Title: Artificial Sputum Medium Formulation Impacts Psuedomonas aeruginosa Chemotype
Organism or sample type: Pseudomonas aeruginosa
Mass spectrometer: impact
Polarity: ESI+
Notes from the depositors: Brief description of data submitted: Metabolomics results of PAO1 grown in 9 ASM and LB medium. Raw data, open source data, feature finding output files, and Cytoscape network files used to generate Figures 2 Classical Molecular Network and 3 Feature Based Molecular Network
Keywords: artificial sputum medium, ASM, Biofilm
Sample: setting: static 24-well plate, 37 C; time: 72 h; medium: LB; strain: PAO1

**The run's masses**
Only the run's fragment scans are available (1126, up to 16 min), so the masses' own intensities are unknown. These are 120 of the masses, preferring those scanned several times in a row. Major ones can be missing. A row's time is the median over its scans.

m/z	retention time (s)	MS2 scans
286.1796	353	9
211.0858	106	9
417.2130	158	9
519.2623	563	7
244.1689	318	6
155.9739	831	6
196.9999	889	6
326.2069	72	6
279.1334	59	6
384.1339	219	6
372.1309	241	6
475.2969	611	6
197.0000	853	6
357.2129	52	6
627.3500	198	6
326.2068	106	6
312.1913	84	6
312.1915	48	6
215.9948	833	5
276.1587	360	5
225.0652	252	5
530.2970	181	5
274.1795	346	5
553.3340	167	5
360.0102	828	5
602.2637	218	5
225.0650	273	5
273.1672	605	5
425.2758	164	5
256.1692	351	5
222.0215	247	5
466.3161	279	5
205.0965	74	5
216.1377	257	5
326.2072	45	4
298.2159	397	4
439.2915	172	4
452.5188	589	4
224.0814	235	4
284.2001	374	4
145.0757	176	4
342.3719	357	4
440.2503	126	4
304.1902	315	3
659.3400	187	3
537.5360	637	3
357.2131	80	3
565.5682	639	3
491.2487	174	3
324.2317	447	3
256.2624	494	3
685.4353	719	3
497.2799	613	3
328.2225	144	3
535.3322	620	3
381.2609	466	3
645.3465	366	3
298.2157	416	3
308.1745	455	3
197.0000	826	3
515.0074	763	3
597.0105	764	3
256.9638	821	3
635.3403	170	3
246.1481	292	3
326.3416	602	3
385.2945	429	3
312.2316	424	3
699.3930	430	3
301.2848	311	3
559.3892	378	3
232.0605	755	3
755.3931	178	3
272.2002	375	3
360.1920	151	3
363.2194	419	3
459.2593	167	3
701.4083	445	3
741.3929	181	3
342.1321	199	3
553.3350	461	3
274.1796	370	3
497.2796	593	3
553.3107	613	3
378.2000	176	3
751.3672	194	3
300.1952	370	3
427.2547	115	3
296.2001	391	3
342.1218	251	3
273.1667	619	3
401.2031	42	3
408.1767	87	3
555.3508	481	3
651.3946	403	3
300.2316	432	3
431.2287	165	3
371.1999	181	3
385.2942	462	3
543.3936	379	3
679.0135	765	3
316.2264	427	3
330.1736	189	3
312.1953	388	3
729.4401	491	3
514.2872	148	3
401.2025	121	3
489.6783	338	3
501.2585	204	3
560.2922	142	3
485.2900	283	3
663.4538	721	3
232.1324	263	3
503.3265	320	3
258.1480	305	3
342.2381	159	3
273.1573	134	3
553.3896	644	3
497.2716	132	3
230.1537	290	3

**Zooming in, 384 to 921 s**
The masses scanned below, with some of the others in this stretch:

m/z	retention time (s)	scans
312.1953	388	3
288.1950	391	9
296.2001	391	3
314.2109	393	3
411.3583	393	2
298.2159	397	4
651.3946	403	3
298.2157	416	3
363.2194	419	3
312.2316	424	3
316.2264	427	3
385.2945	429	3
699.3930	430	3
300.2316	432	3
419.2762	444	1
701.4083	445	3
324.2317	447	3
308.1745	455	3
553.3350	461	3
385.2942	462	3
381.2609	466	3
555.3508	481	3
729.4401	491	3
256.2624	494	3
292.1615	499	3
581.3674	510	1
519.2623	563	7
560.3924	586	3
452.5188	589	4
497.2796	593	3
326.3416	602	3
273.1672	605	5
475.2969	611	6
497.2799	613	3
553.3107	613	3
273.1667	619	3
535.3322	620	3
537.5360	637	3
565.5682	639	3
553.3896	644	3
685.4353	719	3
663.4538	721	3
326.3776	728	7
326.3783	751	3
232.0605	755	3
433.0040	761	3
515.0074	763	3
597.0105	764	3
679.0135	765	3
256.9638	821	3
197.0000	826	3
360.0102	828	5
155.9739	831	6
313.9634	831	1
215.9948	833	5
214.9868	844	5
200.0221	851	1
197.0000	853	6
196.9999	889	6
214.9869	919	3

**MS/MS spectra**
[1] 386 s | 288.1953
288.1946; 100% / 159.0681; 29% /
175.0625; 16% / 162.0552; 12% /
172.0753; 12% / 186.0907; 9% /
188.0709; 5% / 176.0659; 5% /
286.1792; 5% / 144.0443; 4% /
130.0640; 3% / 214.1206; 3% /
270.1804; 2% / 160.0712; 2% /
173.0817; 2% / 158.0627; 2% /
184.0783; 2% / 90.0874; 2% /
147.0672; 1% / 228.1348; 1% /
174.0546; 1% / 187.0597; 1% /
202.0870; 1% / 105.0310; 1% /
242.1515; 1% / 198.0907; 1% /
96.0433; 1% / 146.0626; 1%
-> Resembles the [M+H]+ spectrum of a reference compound (CCCCCCCCCc1c(C)c(O)c2ccccc2[n+]1[O-], m/z 302.2115); the precursor differs by -CH2. Formula C18H25NO2, [M+H]+. The formula is firmer than the structure.
Peak formulas, by exact mass:
130.0640 = C9H8N+ (loss of C9H18O2)
144.0443 = C9H6NO+ (loss of C9H20O)
159.0681 = C10H9NO+•
162.0552 = C9H8NO2+ (loss of C9H18)
172.0753 = C11H10NO+ (loss of C7H16O)
175.0625 = C10H9NO2+•
186.0907 = C12H12NO+ (loss of C6H14O)
188.0709 = C11H10NO2+ (loss of C7H16)
288.1946 = C18H26NO2+ (precursor)

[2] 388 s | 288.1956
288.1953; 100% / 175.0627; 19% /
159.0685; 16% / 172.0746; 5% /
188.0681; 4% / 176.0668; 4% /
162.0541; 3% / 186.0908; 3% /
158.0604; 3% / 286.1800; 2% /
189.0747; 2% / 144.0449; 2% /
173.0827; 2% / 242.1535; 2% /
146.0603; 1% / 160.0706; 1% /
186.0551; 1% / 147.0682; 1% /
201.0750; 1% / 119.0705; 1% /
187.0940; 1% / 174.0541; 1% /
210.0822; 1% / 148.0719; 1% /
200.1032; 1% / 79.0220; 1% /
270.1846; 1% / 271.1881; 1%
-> Composition C18H26NO2+; not identified further. Estimated probability 1.00.
Peak formulas, by exact mass:
144.0449 = C9H6NO+ (loss of C9H20O)
146.0603 = C9H8NO+ (loss of C9H18O)
158.0604 = C10H8NO+ (loss of C8H18O)
162.0541 = C9H8NO2+ (loss of C9H18)
172.0746 = C11H10NO+ (loss of C7H16O)
175.0627 = C10H9NO2+•
186.0908 = C12H12NO+ (loss of C6H14O)
242.1535 = C16H20NO+ (loss of C2H6O)
288.1953 = C18H26NO2+ (precursor)

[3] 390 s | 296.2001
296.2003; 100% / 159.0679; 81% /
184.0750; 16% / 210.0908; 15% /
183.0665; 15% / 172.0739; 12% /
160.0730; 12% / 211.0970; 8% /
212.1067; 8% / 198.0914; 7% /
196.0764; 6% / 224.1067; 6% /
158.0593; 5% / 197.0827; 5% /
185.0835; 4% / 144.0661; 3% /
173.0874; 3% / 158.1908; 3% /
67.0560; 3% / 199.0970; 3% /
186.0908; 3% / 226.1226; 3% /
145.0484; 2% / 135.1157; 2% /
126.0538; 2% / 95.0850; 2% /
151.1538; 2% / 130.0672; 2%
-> Composition C20H26NO+; not identified further. Estimated probability 0.99. Likely class: Quinolines and derivatives.
Peak formulas, by exact mass:
158.0593 = C10H8NO+ (loss of C10H18)
159.0679 = C10H9NO+•
183.0665 = C12H9NO+•
184.0750 = C12H10NO+ (loss of C8H16)
198.0914 = C13H12NO+ (loss of C7H14)
210.0908 = C14H12NO+ (loss of C6H14)
212.1067 = C14H14NO+ (loss of C6H12)
224.1067 = C15H14NO+ (loss of C5H12)
296.2003 = C20H26NO+ (precursor)

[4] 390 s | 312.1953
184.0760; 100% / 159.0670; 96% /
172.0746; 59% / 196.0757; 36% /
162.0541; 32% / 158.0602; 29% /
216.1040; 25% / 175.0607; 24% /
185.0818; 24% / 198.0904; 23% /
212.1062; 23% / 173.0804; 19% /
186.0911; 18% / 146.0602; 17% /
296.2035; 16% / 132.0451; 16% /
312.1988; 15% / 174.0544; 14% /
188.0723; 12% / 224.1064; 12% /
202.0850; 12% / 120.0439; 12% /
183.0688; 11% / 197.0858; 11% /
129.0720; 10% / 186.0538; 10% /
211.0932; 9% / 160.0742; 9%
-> Formula C20H25NO2 ([M+H]+), rings plus double bonds: 9. No structure assigned.
Peak formulas, by exact mass:
120.0439 = C7H6NO+ (loss of C13H20O)
146.0602 = C9H8NO+ (loss of C11H18O)
158.0602 = C10H8NO+ (loss of C10H18O)
159.0670 = C10H9NO+•
162.0541 = C9H8NO2+ (loss of C11H18)
172.0746 = C11H10NO+ (loss of C9H16O)
174.0544 = C10H8NO2+ (loss of C10H18)
184.0760 = C12H10NO+ (loss of C8H16O)
186.0538 = C11H8NO2+ (loss of C9H18)
186.0911 = C12H12NO+ (loss of C8H14O)
196.0757 = C13H10NO+ (loss of C7H16O)
198.0904 = C13H12NO+ (loss of C7H14O)
202.0850 = C12H12NO2+ (loss of C8H14)
212.1062 = C14H14NO+ (loss of C6H12O)
224.1064 = C15H14NO+ (loss of C5H12O)

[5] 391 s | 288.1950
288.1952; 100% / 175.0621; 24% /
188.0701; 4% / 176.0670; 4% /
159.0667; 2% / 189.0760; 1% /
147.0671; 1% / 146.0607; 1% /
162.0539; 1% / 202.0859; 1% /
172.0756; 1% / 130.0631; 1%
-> Composition C18H26NO2+; not identified further. Estimated probability 1.00. Likely class: Quinolines and derivatives.
Peak formulas, by exact mass:
175.0621 = C10H9NO2+•
188.0701 = C11H10NO2+ (loss of C7H16)
288.1952 = C18H26NO2+ (precursor)

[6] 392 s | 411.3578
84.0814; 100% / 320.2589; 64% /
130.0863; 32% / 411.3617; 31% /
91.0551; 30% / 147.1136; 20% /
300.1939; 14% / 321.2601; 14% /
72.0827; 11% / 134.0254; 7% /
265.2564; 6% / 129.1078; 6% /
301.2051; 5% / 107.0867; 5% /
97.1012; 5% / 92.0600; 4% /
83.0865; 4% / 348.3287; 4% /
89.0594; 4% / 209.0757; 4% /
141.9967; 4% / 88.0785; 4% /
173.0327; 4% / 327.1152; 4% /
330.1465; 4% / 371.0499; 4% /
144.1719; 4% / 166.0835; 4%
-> Ion C24H47N2O3+, likely [M+H]+ of C24H46N2O3; structure open.

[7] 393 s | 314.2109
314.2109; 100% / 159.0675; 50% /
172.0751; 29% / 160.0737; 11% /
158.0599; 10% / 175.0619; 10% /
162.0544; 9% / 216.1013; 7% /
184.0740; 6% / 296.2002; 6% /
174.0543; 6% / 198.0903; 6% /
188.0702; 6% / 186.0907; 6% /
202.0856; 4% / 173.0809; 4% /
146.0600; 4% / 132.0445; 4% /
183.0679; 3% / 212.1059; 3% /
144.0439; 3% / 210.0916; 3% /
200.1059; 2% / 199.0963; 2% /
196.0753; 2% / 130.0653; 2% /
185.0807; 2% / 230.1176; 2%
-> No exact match. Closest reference: a known compound, CCCCCC=CCc1c(C)c(O)c2ccccc2[n+]1[O-] ([M+H]+ 286.1802), shifted by +28.0313 (+C2H4). That gives C20H27NO2 ([M+H]+). The link is tentative.
Peak formulas, by exact mass:
130.0653 = C9H8N+ (loss of C11H20O2)
132.0445 = C8H6NO+ (loss of C12H22O)
144.0439 = C9H6NO+ (loss of C11H22O)
146.0600 = C9H8NO+ (loss of C11H20O)
158.0599 = C10H8NO+ (loss of C10H20O)
159.0675 = C10H9NO+•
162.0544 = C9H8NO2+ (loss of C11H20)
172.0751 = C11H10NO+ (loss of C9H18O)
174.0543 = C10H8NO2+ (loss of C10H20)
175.0619 = C10H9NO2+•
186.0907 = C12H12NO+ (loss of C8H16O)
188.0702 = C11H10NO2+ (loss of C9H18)
198.0903 = C13H12NO+ (loss of C7H16O)
200.1059 = C13H14NO+ (loss of C7H14O)
202.0856 = C12H12NO2+ (loss of C8H16)
212.1059 = C14H14NO+ (loss of C6H14O)
216.1013 = C13H14NO2+ (loss of C7H14)
230.1176 = C14H16NO2+ (loss of C6H12)
296.2002 = C20H26NO+ (loss of H2O)
314.2109 = C20H28NO2+ (precursor)

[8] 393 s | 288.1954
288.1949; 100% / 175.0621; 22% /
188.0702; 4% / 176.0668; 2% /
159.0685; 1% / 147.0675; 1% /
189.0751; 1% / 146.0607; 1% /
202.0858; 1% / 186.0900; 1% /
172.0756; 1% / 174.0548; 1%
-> Composition C18H26NO2+; not identified further. Estimated probability 1.00. Likely class: Quinolines and derivatives.
Peak formulas, by exact mass:
175.0621 = C10H9NO2+•
188.0702 = C11H10NO2+ (loss of C7H16)
288.1949 = C18H26NO2+ (precursor)

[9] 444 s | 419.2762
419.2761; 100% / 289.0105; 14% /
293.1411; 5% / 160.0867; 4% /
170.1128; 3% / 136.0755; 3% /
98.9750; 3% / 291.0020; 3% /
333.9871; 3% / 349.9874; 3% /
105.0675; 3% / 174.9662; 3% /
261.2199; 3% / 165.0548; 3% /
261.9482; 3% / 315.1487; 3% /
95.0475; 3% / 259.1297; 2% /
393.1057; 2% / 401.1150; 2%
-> By mass alone: 160.0867 C9H10N3+, 136.0755 C8H10NO+.

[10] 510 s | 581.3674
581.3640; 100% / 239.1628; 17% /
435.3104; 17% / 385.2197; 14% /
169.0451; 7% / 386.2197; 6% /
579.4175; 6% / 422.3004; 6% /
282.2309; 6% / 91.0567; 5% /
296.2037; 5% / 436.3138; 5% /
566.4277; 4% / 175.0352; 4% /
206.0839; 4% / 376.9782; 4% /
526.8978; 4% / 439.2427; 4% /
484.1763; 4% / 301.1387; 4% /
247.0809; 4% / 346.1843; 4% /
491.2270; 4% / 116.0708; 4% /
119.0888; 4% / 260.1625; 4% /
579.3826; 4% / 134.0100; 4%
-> Mass differences fit C6H10O4 to 435.3104. By mass alone: 116.0708 C5H10NO2+.

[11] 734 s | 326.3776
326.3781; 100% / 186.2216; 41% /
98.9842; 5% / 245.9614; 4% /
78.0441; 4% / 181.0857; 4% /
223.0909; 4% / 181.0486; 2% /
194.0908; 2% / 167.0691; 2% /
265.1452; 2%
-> Tentatively Didecyl-dimethylammonium, CCCCCCCCCC[N+](C)(C)CCCCCCCCCC or a related isomer (C22H48N, [M]+). Estimated probability 0.64.
Peak formulas, by exact mass:
186.2216 = C12H28N+ (loss of C10H20)
326.3781 = C22H48N+ (precursor)

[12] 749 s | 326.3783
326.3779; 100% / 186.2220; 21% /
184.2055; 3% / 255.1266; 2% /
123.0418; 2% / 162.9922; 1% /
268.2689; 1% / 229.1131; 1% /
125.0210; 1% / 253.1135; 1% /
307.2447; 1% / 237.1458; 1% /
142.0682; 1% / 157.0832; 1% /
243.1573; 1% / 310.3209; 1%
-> Tentatively Didecyl-dimethylammonium, CCCCCCCCCC[N+](C)(C)CCCCCCCCCC or a related isomer (C22H48N, [M]+). Estimated probability 0.57.
Structure candidates for C22H48N [M]+, most likely first:
Didecyl-dimethylammonium, CCCCCCCCCC[N+](C)(C)CCCCCCCCCC: 0.33
something else: 0.67
Peak formulas, by exact mass:
184.2055 = C12H26N+ (loss of C10H22)
186.2220 = C12H28N+ (loss of C10H20)
326.3779 = C22H48N+ (precursor)

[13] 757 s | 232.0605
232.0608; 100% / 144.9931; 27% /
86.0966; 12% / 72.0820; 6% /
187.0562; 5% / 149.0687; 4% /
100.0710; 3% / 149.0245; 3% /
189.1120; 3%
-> Likely 3[N-Morpholino]propane sulfonic acid, O=S(=O)(O)CCCN1CCOCC1 (C7H15NO4S, [M+Na]+). This scan alone may not settle the call. Estimated probability 0.87.
Structure candidates for C7H15NO4S [M+Na]+, most likely first:
3[N-Morpholino]propane sulfonic acid, O=S(=O)(O)CCCN1CCOCC1: 0.87
something else: 0.13
Peak formulas, by exact mass:
86.0966 = C5H12N+ (loss of C2H3NaO4S)
144.9931 = C3H6NaO3S+ (loss of C4H9NO)
232.0608 = C7H15NNaO4S+ (precursor)

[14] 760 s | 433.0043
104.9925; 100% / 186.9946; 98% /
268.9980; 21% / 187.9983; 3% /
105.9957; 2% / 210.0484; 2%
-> Reads as salt cluster ion (C10H15O10Na6+). Estimated probability 0.87.

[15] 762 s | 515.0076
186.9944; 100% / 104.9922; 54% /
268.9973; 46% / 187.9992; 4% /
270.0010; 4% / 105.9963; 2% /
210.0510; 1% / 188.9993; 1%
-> Reads as salt cluster ion (C12H18O12Na7+). Estimated probability 0.65.

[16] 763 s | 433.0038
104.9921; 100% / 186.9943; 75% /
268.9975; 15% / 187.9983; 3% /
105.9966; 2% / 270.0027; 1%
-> Reads as salt cluster ion (C10H15O10Na6+). Estimated probability 0.68.

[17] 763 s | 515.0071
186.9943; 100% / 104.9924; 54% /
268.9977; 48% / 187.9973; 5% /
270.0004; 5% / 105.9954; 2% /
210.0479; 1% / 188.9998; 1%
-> Reads as salt cluster ion (C12H18O12Na7+). Estimated probability 0.65.

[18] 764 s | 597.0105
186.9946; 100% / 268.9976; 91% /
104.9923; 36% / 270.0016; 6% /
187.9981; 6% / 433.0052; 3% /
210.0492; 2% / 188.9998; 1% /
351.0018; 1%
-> Reads as salt cluster ion (C14H21O14Na8+). Estimated probability 0.85.

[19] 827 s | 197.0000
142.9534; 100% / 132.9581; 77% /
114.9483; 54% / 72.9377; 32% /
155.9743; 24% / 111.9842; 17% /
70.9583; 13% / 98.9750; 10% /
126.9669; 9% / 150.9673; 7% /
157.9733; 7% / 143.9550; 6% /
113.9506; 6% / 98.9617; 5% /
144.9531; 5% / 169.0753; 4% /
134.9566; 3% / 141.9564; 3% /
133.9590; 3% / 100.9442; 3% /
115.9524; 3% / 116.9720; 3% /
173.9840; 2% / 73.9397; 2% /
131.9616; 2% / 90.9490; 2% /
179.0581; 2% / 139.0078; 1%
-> Reads as inorganic or metal-containing ion. Estimated probability 0.80.

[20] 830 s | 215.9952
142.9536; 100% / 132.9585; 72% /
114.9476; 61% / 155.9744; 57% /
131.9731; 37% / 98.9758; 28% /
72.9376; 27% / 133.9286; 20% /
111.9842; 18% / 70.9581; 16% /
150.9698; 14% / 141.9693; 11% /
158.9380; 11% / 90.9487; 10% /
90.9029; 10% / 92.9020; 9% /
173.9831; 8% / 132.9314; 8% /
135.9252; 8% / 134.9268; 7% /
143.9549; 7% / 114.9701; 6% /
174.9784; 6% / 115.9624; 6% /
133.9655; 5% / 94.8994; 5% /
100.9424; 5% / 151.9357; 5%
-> Reads as inorganic or metal-containing ion. Estimated probability 0.80.

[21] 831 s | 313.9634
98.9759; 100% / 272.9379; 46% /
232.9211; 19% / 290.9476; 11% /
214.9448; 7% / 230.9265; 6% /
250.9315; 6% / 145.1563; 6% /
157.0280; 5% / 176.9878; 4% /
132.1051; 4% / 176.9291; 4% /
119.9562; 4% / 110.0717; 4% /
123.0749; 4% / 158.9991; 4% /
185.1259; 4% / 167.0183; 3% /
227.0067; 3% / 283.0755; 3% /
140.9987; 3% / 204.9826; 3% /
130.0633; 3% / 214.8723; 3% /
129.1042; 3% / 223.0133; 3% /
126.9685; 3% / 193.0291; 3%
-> Reads as inorganic or metal-containing ion. Estimated probability 0.80.

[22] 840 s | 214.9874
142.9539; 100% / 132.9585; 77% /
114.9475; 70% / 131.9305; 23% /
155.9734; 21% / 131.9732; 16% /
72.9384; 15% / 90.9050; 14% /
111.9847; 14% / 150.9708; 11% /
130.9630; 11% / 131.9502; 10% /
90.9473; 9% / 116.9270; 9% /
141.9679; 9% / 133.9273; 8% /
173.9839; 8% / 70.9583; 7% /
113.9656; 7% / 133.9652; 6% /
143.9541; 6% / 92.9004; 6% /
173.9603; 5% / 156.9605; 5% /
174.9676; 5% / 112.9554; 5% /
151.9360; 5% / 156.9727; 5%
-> Reads as inorganic or metal-containing ion. Estimated probability 0.80.

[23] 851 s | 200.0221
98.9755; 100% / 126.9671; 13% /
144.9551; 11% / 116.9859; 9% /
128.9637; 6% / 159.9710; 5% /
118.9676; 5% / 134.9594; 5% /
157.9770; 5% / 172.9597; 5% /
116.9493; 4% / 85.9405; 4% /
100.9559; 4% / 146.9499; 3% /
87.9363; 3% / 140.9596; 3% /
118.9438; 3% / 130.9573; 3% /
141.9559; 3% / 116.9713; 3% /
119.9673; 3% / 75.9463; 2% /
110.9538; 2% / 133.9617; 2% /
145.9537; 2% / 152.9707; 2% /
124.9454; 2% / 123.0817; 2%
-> Reads as inorganic or metal-containing ion. Estimated probability 0.80.

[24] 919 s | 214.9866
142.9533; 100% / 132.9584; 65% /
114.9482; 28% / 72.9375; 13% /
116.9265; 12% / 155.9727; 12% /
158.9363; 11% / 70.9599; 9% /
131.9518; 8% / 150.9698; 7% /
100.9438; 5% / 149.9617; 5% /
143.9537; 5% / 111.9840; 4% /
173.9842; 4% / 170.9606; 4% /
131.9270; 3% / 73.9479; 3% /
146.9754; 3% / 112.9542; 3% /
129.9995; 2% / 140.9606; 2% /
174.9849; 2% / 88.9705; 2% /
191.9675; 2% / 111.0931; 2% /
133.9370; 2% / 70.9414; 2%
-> Reads as inorganic or metal-containing ion. Estimated probability 0.80.

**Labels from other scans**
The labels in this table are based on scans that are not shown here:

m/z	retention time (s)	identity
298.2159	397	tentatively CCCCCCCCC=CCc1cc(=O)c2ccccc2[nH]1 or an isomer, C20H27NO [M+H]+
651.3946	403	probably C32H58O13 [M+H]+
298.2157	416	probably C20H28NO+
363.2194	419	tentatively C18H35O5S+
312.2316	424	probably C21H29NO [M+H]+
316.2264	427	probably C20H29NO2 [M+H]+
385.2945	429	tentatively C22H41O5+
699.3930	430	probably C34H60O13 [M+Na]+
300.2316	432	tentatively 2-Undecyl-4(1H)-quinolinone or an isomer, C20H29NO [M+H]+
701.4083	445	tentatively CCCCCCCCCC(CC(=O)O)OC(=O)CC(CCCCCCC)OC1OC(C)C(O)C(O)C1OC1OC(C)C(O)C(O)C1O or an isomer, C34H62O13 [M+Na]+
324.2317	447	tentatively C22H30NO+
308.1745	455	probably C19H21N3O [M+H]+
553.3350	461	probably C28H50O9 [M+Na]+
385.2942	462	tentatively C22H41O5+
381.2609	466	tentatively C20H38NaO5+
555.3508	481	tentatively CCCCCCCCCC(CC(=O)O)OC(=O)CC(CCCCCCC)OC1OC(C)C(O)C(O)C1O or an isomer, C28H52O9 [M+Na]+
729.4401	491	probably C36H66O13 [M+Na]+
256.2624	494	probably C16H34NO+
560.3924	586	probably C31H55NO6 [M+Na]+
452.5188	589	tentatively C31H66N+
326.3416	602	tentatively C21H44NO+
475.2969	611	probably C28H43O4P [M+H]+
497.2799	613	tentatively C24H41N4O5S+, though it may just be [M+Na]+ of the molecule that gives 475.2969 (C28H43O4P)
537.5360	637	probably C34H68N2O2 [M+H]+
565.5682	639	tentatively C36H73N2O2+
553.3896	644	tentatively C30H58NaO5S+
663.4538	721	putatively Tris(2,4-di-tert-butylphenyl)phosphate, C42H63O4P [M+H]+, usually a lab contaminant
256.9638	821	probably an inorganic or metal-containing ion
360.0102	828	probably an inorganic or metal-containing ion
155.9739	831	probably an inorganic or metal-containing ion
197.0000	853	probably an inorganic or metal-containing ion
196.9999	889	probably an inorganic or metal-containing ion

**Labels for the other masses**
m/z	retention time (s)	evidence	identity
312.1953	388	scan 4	probably C20H25NO2 [M+H]+
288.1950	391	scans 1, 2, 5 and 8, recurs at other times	probably C18H25NO2 [M+H]+ (perhaps background, or a peak's tail)
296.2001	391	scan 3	C20H26NO+
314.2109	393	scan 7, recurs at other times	probably C20H27NO2 [M+H]+ (perhaps background, or a peak's tail)
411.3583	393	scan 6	probably C24H46N2O3 [M+H]+
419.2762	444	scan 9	unlabelled
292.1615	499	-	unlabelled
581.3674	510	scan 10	unlabelled
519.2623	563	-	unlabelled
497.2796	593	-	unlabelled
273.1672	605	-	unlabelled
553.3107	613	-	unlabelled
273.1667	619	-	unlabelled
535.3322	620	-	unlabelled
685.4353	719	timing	probably [M+Na]+ of the molecule that gives 663.4538 (putatively Tris(2,4-di-tert-butylphenyl)phosphate), usually a lab contaminant
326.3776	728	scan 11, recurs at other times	tentatively Didecyl-dimethylammonium or an isomer, C22H48N [M]+, usually a lab contaminant (perhaps background, or a peak's tail)
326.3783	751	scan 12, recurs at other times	tentatively Didecyl-dimethylammonium or an isomer, C22H48N [M]+, usually a lab contaminant (perhaps background, or a peak's tail)
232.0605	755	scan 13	likely 3[N-Morpholino]propane sulfonic acid, C7H15NO4S [M+Na]+, usually a lab contaminant
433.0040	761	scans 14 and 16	probably a salt cluster ion
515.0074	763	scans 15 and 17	probably a salt cluster ion
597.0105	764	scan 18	probably a salt cluster ion
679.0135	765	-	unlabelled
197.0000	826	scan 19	probably an inorganic or metal-containing ion
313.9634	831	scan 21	probably an inorganic or metal-containing ion
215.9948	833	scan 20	probably an inorganic or metal-containing ion
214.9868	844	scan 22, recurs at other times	probably an inorganic or metal-containing ion (perhaps background, or a peak's tail)
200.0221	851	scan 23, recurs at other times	probably an inorganic or metal-containing ion (perhaps background, or a peak's tail)
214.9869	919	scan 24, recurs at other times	probably an inorganic or metal-containing ion (perhaps background, or a peak's tail)

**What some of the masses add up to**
- At 721 s, 2 masses probably come from one molecule, putatively Tris(2,4-di-tert-butylphenyl)phosphate (C42H63O4P), usually a lab contaminant: 663.4538 [M+H]+ and 685.4353 [M+Na]+.